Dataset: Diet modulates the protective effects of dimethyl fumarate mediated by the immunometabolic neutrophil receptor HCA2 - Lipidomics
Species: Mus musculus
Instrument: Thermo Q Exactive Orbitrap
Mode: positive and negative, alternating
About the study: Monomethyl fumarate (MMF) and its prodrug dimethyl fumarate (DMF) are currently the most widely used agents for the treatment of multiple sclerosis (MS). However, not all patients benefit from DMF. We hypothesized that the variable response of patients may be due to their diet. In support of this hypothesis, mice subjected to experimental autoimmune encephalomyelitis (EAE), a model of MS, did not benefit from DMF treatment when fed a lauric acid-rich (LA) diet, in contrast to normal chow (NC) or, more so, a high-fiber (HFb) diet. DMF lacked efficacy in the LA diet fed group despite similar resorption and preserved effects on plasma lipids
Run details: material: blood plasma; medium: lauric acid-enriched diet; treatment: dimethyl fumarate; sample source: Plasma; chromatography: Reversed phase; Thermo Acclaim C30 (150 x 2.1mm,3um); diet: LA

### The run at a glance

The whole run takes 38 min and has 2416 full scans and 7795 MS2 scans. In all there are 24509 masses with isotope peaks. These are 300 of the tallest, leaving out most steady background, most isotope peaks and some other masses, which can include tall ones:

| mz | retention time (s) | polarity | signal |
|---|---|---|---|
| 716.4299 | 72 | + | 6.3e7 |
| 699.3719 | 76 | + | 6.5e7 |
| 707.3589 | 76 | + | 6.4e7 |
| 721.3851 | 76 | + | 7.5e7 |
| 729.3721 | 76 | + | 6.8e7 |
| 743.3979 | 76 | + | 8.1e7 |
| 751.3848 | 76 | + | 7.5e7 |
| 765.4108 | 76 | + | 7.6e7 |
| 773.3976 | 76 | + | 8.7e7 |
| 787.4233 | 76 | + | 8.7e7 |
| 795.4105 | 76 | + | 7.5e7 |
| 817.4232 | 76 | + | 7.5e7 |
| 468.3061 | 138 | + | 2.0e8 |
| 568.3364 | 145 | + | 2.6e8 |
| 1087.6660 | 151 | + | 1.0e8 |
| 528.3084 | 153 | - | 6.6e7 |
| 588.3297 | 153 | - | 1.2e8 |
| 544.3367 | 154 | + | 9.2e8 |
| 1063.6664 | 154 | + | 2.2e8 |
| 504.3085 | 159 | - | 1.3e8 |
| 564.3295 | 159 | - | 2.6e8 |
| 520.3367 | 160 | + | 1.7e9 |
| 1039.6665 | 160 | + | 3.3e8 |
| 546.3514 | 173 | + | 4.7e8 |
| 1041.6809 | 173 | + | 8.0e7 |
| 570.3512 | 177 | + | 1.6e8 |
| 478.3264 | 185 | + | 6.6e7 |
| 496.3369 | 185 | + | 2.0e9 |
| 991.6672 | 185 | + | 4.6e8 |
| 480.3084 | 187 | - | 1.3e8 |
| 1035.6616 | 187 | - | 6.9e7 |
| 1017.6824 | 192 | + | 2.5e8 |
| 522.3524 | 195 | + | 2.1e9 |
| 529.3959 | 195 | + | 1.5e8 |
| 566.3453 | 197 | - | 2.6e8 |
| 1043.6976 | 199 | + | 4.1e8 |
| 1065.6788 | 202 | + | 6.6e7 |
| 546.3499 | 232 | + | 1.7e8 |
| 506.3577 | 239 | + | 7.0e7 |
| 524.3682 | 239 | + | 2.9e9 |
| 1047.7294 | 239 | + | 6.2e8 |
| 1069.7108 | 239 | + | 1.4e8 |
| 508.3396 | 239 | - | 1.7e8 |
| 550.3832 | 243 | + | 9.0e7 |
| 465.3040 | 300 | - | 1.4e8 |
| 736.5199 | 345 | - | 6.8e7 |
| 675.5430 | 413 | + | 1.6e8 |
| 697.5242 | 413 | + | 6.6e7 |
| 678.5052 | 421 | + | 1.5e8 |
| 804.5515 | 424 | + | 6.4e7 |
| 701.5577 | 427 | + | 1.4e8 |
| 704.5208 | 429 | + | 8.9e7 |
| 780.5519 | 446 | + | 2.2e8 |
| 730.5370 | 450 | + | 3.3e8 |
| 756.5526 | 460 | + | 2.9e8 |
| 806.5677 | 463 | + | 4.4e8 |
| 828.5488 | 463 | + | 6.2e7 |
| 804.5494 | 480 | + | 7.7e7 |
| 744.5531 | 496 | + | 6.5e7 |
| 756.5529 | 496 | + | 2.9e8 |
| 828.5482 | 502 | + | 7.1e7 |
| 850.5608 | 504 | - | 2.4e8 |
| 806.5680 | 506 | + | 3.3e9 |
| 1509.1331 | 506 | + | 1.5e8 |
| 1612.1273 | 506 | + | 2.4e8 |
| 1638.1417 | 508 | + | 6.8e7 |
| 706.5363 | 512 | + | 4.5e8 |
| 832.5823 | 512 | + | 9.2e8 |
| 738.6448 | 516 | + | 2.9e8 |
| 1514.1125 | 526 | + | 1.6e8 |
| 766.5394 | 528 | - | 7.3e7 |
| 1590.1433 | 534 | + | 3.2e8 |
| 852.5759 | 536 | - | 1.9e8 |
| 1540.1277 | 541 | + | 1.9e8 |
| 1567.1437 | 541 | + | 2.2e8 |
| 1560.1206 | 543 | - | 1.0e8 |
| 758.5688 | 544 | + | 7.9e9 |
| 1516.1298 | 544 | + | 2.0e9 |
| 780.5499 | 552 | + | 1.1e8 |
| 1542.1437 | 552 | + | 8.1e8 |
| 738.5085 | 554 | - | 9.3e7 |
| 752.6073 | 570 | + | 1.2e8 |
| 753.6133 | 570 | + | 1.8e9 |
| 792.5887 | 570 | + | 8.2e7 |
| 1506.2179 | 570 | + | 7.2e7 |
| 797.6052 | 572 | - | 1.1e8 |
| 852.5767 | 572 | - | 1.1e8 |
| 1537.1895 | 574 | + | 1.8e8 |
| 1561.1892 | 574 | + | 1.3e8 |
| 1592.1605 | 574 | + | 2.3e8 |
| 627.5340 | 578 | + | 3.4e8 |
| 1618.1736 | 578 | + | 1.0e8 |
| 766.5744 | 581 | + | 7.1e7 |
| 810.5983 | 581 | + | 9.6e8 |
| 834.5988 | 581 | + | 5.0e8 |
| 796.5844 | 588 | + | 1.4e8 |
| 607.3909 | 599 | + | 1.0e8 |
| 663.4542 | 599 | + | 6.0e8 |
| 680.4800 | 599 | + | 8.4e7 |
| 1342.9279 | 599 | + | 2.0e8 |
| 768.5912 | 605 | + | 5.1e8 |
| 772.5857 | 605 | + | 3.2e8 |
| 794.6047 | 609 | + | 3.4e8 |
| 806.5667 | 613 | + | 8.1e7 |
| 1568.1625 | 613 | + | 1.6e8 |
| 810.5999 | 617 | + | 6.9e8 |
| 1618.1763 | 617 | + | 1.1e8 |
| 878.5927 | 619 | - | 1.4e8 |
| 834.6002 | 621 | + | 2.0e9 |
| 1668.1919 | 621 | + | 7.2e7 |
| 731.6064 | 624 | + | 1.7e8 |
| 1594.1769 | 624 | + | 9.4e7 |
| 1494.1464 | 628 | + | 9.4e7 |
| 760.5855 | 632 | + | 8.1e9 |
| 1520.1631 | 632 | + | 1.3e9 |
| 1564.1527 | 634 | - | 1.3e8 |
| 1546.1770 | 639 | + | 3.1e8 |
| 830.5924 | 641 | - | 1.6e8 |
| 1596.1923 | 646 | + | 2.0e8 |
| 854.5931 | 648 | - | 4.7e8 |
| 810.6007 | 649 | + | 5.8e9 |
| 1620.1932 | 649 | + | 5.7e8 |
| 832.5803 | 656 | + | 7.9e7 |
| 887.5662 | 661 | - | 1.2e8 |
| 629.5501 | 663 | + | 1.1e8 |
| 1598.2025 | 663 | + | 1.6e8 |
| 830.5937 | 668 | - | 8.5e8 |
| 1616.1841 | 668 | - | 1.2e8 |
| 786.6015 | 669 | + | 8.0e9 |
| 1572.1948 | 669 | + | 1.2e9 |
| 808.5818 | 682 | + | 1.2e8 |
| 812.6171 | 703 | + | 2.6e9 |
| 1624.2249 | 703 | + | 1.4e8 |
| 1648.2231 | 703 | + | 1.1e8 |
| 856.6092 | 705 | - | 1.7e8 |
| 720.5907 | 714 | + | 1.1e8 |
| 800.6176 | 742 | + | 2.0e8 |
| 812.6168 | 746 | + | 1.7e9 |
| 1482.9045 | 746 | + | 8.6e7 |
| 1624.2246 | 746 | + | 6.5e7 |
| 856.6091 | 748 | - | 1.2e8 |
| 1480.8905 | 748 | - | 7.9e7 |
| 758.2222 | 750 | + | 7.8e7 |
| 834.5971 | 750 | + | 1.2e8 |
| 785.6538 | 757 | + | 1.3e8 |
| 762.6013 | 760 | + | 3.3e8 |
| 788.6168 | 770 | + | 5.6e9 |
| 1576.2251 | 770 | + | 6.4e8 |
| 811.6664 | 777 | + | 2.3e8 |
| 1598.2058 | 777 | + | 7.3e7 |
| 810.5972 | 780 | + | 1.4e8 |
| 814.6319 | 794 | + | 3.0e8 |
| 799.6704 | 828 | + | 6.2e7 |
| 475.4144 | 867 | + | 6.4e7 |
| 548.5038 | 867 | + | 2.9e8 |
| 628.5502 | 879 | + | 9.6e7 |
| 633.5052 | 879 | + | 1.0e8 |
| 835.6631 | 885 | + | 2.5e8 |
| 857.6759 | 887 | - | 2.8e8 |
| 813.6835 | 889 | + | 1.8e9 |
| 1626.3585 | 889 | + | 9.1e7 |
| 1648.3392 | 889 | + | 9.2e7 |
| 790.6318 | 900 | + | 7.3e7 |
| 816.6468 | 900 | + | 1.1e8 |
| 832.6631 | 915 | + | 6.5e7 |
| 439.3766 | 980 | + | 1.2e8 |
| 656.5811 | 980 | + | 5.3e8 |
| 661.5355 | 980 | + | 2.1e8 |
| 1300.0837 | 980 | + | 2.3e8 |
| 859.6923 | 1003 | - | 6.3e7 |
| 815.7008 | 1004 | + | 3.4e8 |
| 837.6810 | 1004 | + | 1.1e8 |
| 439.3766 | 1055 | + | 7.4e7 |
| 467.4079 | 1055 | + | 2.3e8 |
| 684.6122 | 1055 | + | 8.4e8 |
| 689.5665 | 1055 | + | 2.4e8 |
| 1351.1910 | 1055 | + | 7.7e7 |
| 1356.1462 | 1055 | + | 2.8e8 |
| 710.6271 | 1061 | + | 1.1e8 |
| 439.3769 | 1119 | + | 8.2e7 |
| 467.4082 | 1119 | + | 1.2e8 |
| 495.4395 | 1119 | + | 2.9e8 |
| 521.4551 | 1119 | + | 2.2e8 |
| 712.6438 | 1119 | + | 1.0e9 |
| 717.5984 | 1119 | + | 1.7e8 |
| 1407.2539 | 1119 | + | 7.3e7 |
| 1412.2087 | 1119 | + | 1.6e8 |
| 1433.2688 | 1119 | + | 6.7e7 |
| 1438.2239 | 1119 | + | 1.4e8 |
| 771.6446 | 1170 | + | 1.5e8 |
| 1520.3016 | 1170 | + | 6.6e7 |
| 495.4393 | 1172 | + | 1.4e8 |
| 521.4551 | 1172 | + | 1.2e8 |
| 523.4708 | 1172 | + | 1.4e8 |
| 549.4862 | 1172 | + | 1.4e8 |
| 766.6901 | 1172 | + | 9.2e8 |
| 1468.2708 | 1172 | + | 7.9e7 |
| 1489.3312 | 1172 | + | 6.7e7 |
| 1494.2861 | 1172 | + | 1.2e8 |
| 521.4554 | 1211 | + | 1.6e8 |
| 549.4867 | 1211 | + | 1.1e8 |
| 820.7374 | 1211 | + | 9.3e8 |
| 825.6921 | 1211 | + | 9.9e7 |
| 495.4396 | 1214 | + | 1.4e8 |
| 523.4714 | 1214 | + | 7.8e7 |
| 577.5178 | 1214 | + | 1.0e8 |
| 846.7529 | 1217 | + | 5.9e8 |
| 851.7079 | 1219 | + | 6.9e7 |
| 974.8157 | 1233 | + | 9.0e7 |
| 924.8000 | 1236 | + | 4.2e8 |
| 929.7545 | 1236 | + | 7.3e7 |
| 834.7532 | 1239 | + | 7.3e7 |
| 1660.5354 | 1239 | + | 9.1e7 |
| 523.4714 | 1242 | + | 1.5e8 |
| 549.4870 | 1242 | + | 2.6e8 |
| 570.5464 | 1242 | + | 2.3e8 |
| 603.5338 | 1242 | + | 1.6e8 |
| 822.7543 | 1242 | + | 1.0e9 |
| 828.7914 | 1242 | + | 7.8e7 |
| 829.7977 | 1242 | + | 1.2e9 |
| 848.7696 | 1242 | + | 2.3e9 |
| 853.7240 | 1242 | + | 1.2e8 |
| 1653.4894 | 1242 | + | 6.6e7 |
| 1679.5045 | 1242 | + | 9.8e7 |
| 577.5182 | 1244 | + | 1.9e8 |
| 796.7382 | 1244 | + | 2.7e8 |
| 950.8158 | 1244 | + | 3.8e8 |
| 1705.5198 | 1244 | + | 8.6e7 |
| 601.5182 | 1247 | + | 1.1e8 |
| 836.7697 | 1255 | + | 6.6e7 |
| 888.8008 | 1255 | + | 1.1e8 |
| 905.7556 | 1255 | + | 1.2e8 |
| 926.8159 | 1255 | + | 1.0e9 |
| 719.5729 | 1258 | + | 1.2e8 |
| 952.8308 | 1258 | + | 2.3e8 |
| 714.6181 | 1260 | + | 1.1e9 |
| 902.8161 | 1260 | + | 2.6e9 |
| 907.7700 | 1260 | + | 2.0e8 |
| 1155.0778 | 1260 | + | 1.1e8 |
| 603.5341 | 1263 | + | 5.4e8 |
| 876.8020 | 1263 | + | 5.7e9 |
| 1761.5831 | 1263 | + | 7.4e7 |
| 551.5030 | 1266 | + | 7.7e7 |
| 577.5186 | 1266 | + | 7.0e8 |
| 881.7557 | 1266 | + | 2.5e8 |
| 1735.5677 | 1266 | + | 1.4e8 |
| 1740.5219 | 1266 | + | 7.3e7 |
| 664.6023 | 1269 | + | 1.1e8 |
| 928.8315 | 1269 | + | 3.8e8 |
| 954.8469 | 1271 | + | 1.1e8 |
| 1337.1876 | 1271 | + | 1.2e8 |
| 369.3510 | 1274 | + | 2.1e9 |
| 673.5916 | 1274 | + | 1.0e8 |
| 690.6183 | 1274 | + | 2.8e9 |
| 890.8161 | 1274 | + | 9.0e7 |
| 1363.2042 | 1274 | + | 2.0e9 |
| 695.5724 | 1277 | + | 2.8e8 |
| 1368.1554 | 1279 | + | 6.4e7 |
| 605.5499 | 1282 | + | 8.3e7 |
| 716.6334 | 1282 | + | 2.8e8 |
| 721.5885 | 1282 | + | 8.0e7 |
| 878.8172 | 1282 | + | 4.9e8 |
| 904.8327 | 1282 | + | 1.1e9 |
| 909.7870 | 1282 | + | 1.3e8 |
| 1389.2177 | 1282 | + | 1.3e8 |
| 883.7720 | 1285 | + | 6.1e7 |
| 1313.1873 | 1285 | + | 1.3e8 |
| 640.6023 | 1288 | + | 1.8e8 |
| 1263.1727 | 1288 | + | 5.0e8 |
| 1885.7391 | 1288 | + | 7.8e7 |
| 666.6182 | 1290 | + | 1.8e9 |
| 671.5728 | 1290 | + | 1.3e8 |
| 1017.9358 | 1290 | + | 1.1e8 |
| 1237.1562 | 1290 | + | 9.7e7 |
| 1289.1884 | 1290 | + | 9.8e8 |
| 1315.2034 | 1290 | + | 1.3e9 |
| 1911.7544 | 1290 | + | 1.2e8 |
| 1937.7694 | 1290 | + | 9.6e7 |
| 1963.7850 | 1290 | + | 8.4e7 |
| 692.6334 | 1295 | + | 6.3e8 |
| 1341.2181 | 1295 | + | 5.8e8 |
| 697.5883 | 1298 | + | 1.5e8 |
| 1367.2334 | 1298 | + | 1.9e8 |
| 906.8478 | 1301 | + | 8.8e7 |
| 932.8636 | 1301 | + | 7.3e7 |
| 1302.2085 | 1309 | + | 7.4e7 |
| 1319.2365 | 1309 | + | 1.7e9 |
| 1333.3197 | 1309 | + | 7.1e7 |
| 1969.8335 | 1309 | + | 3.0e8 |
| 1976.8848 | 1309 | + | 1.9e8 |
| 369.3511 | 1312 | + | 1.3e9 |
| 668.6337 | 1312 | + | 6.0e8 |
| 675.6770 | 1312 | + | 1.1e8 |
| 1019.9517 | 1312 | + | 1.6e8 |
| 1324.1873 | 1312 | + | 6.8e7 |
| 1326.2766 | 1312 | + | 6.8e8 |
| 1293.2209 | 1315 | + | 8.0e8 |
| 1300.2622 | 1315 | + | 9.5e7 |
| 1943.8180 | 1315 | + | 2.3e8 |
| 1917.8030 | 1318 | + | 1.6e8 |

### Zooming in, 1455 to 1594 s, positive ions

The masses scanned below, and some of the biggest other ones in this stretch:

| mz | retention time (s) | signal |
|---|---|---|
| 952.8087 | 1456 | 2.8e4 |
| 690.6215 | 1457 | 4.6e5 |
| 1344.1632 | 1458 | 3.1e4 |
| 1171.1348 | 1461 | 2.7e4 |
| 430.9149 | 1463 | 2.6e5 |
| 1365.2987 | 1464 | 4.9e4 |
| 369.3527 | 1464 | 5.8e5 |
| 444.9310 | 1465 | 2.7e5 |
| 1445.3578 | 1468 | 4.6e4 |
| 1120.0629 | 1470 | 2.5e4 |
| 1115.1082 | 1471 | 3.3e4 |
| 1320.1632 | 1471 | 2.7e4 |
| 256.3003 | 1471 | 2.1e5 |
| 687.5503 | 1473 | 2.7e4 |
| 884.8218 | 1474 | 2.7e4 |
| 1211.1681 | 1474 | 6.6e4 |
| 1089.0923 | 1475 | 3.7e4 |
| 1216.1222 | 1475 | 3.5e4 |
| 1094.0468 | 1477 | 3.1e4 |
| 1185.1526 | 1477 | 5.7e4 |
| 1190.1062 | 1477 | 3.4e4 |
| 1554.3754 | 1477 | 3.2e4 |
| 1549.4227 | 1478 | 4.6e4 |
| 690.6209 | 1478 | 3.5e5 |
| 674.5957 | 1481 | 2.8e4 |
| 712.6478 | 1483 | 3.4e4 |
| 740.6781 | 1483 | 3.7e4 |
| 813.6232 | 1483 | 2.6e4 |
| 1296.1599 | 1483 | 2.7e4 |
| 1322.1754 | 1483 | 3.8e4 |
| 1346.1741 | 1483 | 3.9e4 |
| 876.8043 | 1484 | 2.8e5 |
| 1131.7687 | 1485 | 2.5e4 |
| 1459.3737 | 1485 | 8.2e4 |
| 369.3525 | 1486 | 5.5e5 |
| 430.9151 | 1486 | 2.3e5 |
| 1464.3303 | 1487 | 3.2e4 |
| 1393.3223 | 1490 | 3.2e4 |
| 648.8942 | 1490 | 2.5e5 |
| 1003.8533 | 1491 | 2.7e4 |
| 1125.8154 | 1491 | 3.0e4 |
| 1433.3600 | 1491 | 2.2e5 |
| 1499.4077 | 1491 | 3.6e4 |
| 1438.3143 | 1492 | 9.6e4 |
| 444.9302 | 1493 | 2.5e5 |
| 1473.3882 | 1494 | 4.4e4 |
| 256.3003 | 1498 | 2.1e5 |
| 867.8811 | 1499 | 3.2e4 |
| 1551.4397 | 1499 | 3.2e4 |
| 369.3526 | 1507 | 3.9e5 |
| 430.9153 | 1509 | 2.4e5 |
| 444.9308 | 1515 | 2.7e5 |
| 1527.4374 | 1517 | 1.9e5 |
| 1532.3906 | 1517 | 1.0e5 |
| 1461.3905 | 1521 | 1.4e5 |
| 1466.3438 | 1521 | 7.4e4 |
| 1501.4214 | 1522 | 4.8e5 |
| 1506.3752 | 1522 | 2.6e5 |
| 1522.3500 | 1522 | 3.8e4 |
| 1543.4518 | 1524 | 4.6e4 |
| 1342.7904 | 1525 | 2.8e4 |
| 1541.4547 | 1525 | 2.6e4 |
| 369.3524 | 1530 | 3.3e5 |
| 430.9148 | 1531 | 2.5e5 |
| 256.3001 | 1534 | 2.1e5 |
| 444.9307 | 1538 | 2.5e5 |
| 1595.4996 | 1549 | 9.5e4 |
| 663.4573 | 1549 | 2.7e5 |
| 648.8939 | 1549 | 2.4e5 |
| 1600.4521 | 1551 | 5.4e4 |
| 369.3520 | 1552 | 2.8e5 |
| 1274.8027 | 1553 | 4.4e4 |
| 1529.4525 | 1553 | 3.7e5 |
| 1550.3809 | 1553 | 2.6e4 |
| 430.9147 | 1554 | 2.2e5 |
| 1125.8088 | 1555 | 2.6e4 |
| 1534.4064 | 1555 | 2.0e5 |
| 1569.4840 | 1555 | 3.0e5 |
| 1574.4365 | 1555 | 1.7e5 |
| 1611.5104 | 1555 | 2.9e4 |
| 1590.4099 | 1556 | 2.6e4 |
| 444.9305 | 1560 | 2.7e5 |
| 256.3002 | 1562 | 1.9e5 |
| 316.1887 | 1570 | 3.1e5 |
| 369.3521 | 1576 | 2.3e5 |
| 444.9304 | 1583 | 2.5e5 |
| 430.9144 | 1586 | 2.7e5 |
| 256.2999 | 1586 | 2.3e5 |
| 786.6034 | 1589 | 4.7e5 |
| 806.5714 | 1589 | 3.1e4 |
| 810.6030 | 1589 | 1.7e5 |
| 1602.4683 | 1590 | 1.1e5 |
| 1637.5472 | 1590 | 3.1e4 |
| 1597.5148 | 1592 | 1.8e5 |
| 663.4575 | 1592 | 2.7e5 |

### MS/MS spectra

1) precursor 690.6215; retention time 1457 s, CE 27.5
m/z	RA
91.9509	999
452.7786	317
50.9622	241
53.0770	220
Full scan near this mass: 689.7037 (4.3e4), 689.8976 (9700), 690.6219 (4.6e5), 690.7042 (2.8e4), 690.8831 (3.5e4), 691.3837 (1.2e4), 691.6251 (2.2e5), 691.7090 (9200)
Reads as inorganic or metal-containing ion.

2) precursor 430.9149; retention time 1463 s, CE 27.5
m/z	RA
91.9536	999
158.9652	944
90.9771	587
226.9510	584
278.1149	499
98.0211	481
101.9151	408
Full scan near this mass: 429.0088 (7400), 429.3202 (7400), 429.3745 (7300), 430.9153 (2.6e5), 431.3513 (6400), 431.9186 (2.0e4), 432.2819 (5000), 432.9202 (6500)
Reads as salt cluster ion.

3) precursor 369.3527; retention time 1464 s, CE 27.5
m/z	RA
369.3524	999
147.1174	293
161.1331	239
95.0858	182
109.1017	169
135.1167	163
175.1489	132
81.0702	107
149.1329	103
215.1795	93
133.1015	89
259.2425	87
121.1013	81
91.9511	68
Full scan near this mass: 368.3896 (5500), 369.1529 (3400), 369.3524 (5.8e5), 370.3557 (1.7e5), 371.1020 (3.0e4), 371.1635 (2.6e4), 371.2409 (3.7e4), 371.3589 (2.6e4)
The ion is C27H45+. Likely class: Steroids and steroid derivatives.
Assigned peaks: 81.0702 C6H9+ | 95.0858 C7H11+ | 109.1017 C8H13+ | 121.1013 C9H13+ | 133.1015 C10H13+ | 135.1167 C10H15+ | 147.1174 C11H15+ | 149.1329 C11H17+ | 161.1331 C12H17+ | 175.1489 C13H19+ loss of C14H26 | 215.1795 C16H23+ loss of C11H22 | 259.2425 C19H31+ loss of C8H14 | 369.3524 C27H45+ precursor

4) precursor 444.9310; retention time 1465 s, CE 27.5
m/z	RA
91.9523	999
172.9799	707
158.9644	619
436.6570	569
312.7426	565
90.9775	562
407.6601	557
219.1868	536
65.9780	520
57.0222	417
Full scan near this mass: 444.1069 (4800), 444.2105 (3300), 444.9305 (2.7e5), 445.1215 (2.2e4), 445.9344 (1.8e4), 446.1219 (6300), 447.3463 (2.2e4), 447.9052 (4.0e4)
Reads as inorganic or metal-containing ion.

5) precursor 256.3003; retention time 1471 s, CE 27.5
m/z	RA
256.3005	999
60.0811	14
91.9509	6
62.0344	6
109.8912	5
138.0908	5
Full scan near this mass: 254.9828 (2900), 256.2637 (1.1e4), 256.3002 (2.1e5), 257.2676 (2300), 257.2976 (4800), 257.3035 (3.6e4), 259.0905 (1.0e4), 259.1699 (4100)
The ion is C17H38N+.

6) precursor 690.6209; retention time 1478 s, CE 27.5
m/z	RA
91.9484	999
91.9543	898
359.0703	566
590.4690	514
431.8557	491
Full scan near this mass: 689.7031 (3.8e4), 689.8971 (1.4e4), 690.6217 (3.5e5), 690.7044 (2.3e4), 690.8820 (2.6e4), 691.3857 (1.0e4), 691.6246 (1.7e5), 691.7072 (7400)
Reads as inorganic or metal-containing ion.

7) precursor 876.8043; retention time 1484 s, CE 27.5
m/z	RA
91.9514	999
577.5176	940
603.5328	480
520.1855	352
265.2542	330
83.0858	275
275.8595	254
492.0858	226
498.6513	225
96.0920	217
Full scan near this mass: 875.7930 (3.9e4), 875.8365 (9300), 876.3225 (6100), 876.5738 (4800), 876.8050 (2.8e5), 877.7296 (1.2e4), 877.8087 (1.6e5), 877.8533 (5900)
Lipid: TG 52:2 (C55H102O6, [M+NH4]+).
Assigned peaks: 83.0858 C6H11+ | 265.2542 C18H33O+ | 577.5176 C37H69O4+ | 603.5328 C39H71O4+

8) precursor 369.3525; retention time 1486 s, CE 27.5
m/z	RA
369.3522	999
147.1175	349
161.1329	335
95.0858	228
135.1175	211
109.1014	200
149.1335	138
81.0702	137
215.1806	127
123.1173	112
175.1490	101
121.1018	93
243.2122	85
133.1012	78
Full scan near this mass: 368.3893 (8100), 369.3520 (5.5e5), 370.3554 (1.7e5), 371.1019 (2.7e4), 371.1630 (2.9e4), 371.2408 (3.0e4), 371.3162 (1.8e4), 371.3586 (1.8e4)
The ion is C27H45+. Likely class: Steroids and steroid derivatives.
Assigned peaks: 81.0702 C6H9+ | 95.0858 C7H11+ | 109.1014 C8H13+ | 121.1018 C9H13+ | 123.1173 C9H15+ | 133.1012 C10H13+ | 135.1175 C10H15+ | 147.1175 C11H15+ | 149.1335 C11H17+ | 161.1329 C12H17+ | 175.1490 C13H19+ loss of C14H26 | 215.1806 C16H23+ loss of C11H22 | 243.2122 C18H27+ loss of C9H18 | 369.3522 C27H45+ precursor

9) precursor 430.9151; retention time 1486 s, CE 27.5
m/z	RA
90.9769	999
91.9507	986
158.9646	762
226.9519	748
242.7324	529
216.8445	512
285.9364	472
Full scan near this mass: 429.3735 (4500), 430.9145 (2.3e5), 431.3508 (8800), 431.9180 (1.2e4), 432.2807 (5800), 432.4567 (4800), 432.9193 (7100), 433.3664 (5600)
Reads as salt cluster ion.

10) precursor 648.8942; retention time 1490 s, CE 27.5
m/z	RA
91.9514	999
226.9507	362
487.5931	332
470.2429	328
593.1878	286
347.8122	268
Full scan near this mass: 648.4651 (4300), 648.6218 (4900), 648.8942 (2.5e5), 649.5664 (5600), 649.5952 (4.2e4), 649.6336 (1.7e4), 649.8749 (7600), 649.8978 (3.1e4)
Reads as inorganic or metal-containing ion.

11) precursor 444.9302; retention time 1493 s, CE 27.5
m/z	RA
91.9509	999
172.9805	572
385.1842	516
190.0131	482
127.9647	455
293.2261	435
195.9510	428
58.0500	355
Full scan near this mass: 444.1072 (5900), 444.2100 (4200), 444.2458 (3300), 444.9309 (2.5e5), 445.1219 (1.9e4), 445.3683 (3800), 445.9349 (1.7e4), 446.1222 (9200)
Reads as inorganic or metal-containing ion. A better scan would help confirm this.

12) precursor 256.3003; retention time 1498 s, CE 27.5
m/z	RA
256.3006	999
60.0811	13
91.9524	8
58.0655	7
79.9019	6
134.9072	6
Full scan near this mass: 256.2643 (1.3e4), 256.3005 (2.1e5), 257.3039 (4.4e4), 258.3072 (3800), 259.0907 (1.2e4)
Likely Trimethyltetradecylammonium, CCCCCCCCCCCCCC[N+](C)(C)C or a close isomer (C17H38N, [M]+). Likely class: Organonitrogen compounds.
Chance of each structure for C17H38N [M]+: Trimethyltetradecylammonium, CCCCCCCCCCCCCC[N+](C)(C)C 0.48 | not listed 0.52
Assigned peaks: 58.0655 C3H8N+ loss of C14H30 | 60.0811 C3H10N+ loss of C14H28 | 256.3006 C17H38N+ precursor

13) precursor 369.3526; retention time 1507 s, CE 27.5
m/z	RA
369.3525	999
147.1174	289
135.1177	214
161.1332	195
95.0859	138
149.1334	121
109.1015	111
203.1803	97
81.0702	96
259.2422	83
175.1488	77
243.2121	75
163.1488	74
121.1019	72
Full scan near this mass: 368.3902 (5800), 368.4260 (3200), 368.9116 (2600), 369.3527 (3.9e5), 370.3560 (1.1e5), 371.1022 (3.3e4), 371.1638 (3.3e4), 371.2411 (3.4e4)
The ion is C27H45+. Likely class: Steroids and steroid derivatives.
Assigned peaks: 81.0702 C6H9+ | 95.0859 C7H11+ | 109.1015 C8H13+ | 121.1019 C9H13+ | 135.1177 C10H15+ | 147.1174 C11H15+ | 149.1334 C11H17+ | 161.1332 C12H17+ | 163.1488 C12H19+ | 175.1488 C13H19+ loss of C14H26 | 203.1803 C15H23+ loss of C12H22 | 243.2121 C18H27+ loss of C9H18 | 259.2422 C19H31+ loss of C8H14 | 369.3525 C27H45+ precursor

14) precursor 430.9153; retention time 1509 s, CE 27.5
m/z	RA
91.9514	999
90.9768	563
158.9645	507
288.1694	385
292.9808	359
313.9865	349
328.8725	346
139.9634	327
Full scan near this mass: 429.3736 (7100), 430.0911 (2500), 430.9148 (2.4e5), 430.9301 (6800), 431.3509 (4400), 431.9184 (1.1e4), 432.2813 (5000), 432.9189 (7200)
Reads as salt cluster ion.

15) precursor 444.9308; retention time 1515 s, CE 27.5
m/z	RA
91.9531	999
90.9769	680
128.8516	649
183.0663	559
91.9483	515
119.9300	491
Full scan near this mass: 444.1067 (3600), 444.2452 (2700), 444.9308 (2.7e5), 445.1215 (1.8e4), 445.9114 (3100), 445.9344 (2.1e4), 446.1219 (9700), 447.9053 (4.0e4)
Reads as inorganic or metal-containing ion.

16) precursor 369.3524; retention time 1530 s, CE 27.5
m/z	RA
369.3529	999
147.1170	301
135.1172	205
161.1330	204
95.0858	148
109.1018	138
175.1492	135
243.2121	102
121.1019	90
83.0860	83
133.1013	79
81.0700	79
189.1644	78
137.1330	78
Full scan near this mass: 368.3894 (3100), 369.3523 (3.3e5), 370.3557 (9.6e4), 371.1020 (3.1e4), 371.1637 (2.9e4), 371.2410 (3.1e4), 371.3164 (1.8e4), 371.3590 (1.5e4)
The ion is C27H45+. Likely class: Steroids and steroid derivatives.
Assigned peaks: 81.0700 C6H9+ | 83.0860 C6H11+ | 95.0858 C7H11+ | 109.1018 C8H13+ | 121.1019 C9H13+ | 133.1013 C10H13+ | 135.1172 C10H15+ | 137.1330 C10H17+ | 147.1170 C11H15+ | 161.1330 C12H17+ | 175.1492 C13H19+ loss of C14H26 | 189.1644 C14H21+ loss of C13H24 | 243.2121 C18H27+ loss of C9H18 | 369.3529 C27H45+ precursor

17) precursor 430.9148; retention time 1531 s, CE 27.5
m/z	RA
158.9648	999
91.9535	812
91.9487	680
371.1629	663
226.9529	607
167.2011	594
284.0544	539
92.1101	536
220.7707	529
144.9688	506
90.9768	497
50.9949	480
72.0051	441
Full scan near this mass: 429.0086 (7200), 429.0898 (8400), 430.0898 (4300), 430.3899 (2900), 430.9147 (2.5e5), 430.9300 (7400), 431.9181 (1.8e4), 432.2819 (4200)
Reads as salt cluster ion. A better scan would help confirm this.

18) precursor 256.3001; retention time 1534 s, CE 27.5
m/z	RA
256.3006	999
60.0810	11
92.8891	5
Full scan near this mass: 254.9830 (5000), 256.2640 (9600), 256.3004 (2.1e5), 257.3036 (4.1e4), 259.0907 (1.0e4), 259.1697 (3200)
The ion is C17H38N+. Likely class: Organonitrogen compounds. A better scan would help confirm this.
Chance of each structure for C17H38N [M]+: Trimethyltetradecylammonium, CCCCCCCCCCCCCC[N+](C)(C)C 0.37 | not listed 0.63
Assigned peaks: 60.0810 C3H10N+ loss of C14H28 | 256.3006 C17H38N+ precursor

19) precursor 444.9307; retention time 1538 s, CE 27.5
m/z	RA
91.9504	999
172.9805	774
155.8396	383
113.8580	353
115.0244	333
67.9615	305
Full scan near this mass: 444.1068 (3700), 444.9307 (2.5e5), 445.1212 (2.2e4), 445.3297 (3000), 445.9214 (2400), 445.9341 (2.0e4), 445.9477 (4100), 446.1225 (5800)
Reads as inorganic or metal-containing ion.

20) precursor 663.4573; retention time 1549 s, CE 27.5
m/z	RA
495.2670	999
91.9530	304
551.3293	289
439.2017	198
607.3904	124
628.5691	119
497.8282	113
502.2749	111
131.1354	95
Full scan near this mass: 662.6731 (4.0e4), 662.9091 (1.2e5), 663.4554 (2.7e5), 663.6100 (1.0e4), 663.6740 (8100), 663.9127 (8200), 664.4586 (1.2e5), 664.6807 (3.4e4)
[M+H]+ of C42H63O4P, probably Tris(2,4-di-tert-butylphenyl)phosphate, CC(C)(C)c1ccc(OP(=O)(Oc2ccc(C(C)(C)C)cc2C(C)(C)C)Oc2ccc(C(C)(C)C)cc2C(C)(C)C)c(C(C)(C)C)c1.
Chance of each structure for C42H63O4P [M+H]+: Tris(2,4-di-tert-butylphenyl)phosphate, CC(C)(C)c1ccc(OP(=O)(Oc2ccc(C(C)(C)C)cc2C(C)(C)C)Oc2ccc(C(C)(C)C)cc2C(C)(C)C)c(C(C)(C)C)c1 0.74 | tris(3,5-ditert-butylphenyl) phosphate, CC(C)(C)c1cc(OP(=O)(Oc2cc(C(C)(C)C)cc(C(C)(C)C)c2)Oc2cc(C(C)(C)C)cc(C(C)(C)C)c2)cc(C(C)(C)C)c1 0.04 | not listed 0.22
Assigned peaks: 439.2017 C26H32O4P+ | 495.2670 C30H40O4P+ loss of C12H24 | 551.3293 C34H48O4P+ loss of C8H16 | 607.3904 C38H56O4P+ loss of C4H8

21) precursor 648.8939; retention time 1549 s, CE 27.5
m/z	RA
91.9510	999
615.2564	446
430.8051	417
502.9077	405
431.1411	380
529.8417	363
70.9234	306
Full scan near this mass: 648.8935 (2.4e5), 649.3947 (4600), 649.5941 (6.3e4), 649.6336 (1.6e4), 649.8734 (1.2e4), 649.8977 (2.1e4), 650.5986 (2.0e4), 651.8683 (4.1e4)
Reads as inorganic or metal-containing ion.

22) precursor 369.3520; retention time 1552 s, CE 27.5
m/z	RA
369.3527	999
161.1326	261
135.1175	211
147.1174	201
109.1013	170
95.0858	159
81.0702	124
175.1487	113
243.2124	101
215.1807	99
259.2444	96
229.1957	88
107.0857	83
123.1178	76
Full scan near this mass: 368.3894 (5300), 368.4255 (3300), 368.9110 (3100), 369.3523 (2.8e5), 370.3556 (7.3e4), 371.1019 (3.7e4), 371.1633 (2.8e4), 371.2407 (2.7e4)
The ion is C27H45+. Likely class: Steroids and steroid derivatives.
Assigned peaks: 81.0702 C6H9+ | 95.0858 C7H11+ | 107.0857 C8H11+ | 109.1013 C8H13+ | 123.1178 C9H15+ | 135.1175 C10H15+ | 147.1174 C11H15+ | 161.1326 C12H17+ | 175.1487 C13H19+ loss of C14H26 | 215.1807 C16H23+ loss of C11H22 | 229.1957 C17H25+ loss of C10H20 | 243.2124 C18H27+ loss of C9H18 | 259.2444 C19H31+ loss of C8H14 | 369.3527 C27H45+ precursor

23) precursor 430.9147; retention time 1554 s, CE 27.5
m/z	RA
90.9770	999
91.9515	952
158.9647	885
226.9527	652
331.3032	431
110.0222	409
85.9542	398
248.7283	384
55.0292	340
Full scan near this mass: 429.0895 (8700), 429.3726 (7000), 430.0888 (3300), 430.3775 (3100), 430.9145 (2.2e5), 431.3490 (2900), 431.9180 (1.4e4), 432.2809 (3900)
Reads as salt cluster ion.

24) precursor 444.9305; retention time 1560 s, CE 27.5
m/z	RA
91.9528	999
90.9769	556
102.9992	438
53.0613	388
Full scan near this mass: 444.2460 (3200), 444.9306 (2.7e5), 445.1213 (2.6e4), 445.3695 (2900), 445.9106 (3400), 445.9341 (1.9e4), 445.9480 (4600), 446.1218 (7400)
Reads as inorganic or metal-containing ion. A better scan would help confirm this.

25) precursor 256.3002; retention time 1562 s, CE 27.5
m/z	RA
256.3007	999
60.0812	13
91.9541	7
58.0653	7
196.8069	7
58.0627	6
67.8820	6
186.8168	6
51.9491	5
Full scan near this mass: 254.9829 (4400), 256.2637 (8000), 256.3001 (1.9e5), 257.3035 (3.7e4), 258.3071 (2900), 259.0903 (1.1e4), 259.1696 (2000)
The ion is C17H38N+.

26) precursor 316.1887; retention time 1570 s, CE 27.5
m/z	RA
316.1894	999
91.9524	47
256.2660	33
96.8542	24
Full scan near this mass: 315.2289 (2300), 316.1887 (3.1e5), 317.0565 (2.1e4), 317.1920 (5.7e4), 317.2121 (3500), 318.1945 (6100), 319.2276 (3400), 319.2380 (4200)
Ion formula probably C17H27NNaO3+. A better scan would help confirm this.

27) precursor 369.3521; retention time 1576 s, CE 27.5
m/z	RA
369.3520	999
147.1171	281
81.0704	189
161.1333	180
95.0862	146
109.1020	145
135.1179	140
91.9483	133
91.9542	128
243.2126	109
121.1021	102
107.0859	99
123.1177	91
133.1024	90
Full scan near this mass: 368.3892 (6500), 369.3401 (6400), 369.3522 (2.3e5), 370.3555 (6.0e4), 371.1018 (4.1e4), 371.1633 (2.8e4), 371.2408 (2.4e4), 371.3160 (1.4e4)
The ion is C27H45+. Likely class: Steroids and steroid derivatives.
Assigned peaks: 81.0704 C6H9+ | 95.0862 C7H11+ | 107.0859 C8H11+ | 109.1020 C8H13+ | 121.1021 C9H13+ | 123.1177 C9H15+ | 133.1024 C10H13+ | 135.1179 C10H15+ | 147.1171 C11H15+ | 161.1333 C12H17+ | 243.2126 C18H27+ loss of C9H18 | 369.3520 C27H45+ precursor

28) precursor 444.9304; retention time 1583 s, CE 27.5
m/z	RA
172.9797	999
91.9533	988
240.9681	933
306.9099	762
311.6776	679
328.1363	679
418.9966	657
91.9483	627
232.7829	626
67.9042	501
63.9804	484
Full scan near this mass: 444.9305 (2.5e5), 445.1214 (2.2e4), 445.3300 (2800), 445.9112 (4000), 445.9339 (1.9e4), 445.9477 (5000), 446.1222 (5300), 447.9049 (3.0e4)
Reads as inorganic or metal-containing ion.

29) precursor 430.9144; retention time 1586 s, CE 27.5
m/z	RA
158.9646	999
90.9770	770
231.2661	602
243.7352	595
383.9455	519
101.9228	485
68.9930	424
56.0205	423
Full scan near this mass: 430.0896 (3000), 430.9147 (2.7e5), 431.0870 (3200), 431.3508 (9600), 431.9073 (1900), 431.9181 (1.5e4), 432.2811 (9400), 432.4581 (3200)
Reads as salt cluster ion.

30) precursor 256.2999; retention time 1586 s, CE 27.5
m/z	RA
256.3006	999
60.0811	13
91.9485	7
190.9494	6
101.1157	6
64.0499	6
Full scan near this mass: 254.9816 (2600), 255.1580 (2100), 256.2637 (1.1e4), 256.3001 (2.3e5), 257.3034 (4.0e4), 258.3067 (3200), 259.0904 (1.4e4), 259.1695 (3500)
The ion is C17H38N+.

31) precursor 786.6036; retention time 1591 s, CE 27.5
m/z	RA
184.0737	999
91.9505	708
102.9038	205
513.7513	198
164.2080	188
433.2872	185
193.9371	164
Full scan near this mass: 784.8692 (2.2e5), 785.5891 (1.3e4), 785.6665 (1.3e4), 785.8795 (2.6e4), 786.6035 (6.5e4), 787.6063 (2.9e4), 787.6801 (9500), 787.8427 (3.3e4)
phosphatidylcholine; PC 36:2; C44H84NO8P; [M+H]+. Sum composition; the individual chains are not resolved.
Assigned peaks: 184.0737 C5H15NO4P+

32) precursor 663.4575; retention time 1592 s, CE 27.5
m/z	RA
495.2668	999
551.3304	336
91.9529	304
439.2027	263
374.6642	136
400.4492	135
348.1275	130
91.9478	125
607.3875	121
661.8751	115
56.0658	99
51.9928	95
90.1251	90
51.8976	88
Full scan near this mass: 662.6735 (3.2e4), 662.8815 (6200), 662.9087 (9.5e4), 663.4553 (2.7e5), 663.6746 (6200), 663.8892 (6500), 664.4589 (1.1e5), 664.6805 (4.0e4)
[M+H]+ of C42H63O4P, probably Tris(2,4-di-tert-butylphenyl)phosphate, CC(C)(C)c1ccc(OP(=O)(Oc2ccc(C(C)(C)C)cc2C(C)(C)C)Oc2ccc(C(C)(C)C)cc2C(C)(C)C)c(C(C)(C)C)c1. A better scan would help confirm this.
Chance of each structure for C42H63O4P [M+H]+: Tris(2,4-di-tert-butylphenyl)phosphate, CC(C)(C)c1ccc(OP(=O)(Oc2ccc(C(C)(C)C)cc2C(C)(C)C)Oc2ccc(C(C)(C)C)cc2C(C)(C)C)c(C(C)(C)C)c1 0.74 | tris(3,5-ditert-butylphenyl) phosphate, CC(C)(C)c1cc(OP(=O)(Oc2cc(C(C)(C)C)cc(C(C)(C)C)c2)Oc2cc(C(C)(C)C)cc(C(C)(C)C)c2)cc(C(C)(C)C)c1 0.04 | not listed 0.22
Assigned peaks: 439.2027 C26H32O4P+ | 495.2668 C30H40O4P+ loss of C12H24 | 551.3304 C34H48O4P+ loss of C8H16

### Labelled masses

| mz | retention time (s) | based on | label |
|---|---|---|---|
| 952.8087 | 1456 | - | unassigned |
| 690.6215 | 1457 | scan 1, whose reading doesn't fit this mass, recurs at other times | unassigned (perhaps background, or a peak's tail) |
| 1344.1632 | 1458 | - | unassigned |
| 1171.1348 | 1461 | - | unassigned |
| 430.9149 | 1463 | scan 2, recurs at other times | probably a salt cluster ion (perhaps background, or a peak's tail) |
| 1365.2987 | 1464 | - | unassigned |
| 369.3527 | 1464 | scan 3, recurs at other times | C27H45+ (perhaps background, or a peak's tail) |
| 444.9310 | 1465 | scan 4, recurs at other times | probably an inorganic or metal-containing ion (perhaps background, or a peak's tail) |
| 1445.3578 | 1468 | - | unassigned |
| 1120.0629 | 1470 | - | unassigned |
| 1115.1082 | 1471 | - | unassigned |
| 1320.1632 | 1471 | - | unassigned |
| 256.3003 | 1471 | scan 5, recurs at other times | probably C17H38N+ (perhaps background, or a peak's tail) |
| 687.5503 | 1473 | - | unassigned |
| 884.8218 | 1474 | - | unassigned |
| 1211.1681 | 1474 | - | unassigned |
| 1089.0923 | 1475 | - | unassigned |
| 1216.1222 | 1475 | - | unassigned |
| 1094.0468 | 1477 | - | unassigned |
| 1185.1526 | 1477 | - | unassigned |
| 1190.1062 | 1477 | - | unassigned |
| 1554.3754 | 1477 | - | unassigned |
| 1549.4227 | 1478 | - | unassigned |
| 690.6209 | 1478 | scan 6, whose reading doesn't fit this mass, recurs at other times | unassigned (perhaps background, or a peak's tail) |
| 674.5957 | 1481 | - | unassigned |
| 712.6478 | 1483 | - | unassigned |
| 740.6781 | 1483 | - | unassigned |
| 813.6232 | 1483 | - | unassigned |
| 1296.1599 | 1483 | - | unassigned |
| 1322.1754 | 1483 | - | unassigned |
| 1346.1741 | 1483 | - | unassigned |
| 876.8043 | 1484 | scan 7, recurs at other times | TG 52:2, C55H102O6 [M+NH4]+ (perhaps background, or a peak's tail) |
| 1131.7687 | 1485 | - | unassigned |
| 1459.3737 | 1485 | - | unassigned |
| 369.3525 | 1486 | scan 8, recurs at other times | C27H45+ (perhaps background, or a peak's tail) |
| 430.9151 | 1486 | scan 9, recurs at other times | probably a salt cluster ion (perhaps background, or a peak's tail) |
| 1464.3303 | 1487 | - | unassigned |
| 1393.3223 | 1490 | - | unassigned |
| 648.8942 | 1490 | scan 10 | probably an inorganic or metal-containing ion |
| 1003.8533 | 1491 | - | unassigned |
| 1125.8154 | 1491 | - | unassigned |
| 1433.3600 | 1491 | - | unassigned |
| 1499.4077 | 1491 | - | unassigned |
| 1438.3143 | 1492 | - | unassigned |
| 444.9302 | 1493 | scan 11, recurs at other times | probably an inorganic or metal-containing ion (perhaps background, or a peak's tail) |
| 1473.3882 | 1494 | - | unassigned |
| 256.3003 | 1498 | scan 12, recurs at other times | likely Trimethyltetradecylammonium or an isomer, C17H38N [M]+, usually a lab contaminant (perhaps background, or a peak's tail) |
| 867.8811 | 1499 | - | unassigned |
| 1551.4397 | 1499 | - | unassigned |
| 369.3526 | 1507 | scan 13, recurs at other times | C27H45+ (perhaps background, or a peak's tail) |
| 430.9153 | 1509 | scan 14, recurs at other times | probably a salt cluster ion (perhaps background, or a peak's tail) |
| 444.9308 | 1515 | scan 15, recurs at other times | probably an inorganic or metal-containing ion (perhaps background, or a peak's tail) |
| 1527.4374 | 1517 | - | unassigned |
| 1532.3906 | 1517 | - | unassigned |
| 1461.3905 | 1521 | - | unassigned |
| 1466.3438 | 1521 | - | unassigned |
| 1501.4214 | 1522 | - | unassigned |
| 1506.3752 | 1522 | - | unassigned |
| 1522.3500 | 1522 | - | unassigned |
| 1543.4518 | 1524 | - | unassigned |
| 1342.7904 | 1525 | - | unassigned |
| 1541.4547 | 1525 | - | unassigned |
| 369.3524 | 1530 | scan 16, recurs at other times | C27H45+ (perhaps background, or a peak's tail) |
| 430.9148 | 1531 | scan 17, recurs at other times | probably a salt cluster ion (perhaps background, or a peak's tail) |
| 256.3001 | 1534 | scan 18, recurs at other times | probably C17H38N+ (perhaps background, or a peak's tail) |
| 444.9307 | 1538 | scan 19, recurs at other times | probably an inorganic or metal-containing ion (perhaps background, or a peak's tail) |
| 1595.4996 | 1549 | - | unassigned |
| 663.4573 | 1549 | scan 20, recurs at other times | likely Tris(2,4-di-tert-butylphenyl)phosphate, C42H63O4P [M+H]+, usually a lab contaminant (perhaps background, or a peak's tail) |
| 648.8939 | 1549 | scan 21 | probably an inorganic or metal-containing ion |
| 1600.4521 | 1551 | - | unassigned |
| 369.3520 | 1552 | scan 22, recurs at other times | C27H45+ (perhaps background, or a peak's tail) |
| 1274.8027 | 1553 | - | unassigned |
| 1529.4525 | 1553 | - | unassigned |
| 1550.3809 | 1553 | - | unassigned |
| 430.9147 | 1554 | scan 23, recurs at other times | probably a salt cluster ion (perhaps background, or a peak's tail) |
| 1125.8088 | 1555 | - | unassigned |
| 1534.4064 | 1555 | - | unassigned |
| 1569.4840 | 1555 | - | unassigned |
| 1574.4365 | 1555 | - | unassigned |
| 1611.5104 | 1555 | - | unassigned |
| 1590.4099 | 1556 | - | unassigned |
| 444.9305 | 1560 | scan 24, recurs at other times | probably an inorganic or metal-containing ion (perhaps background, or a peak's tail) |
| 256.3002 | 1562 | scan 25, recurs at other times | probably C17H38N+ (perhaps background, or a peak's tail) |
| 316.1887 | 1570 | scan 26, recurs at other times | tentatively C17H27NNaO3+ (perhaps background, or a peak's tail) |
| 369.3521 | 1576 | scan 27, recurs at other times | C27H45+ (perhaps background, or a peak's tail) |
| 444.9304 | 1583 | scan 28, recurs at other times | probably an inorganic or metal-containing ion (perhaps background, or a peak's tail) |
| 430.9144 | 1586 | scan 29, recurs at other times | probably a salt cluster ion (perhaps background, or a peak's tail) |
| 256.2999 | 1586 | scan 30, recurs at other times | probably C17H38N+ (perhaps background, or a peak's tail) |
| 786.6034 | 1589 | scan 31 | PC 36:2, C44H84NO8P [M+H]+ |
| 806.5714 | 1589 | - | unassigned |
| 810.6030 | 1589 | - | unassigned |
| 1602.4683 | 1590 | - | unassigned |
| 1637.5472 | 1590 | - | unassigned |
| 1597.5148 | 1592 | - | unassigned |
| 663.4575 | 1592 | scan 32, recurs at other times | likely Tris(2,4-di-tert-butylphenyl)phosphate, C42H63O4P [M+H]+, usually a lab contaminant (perhaps background, or a peak's tail) |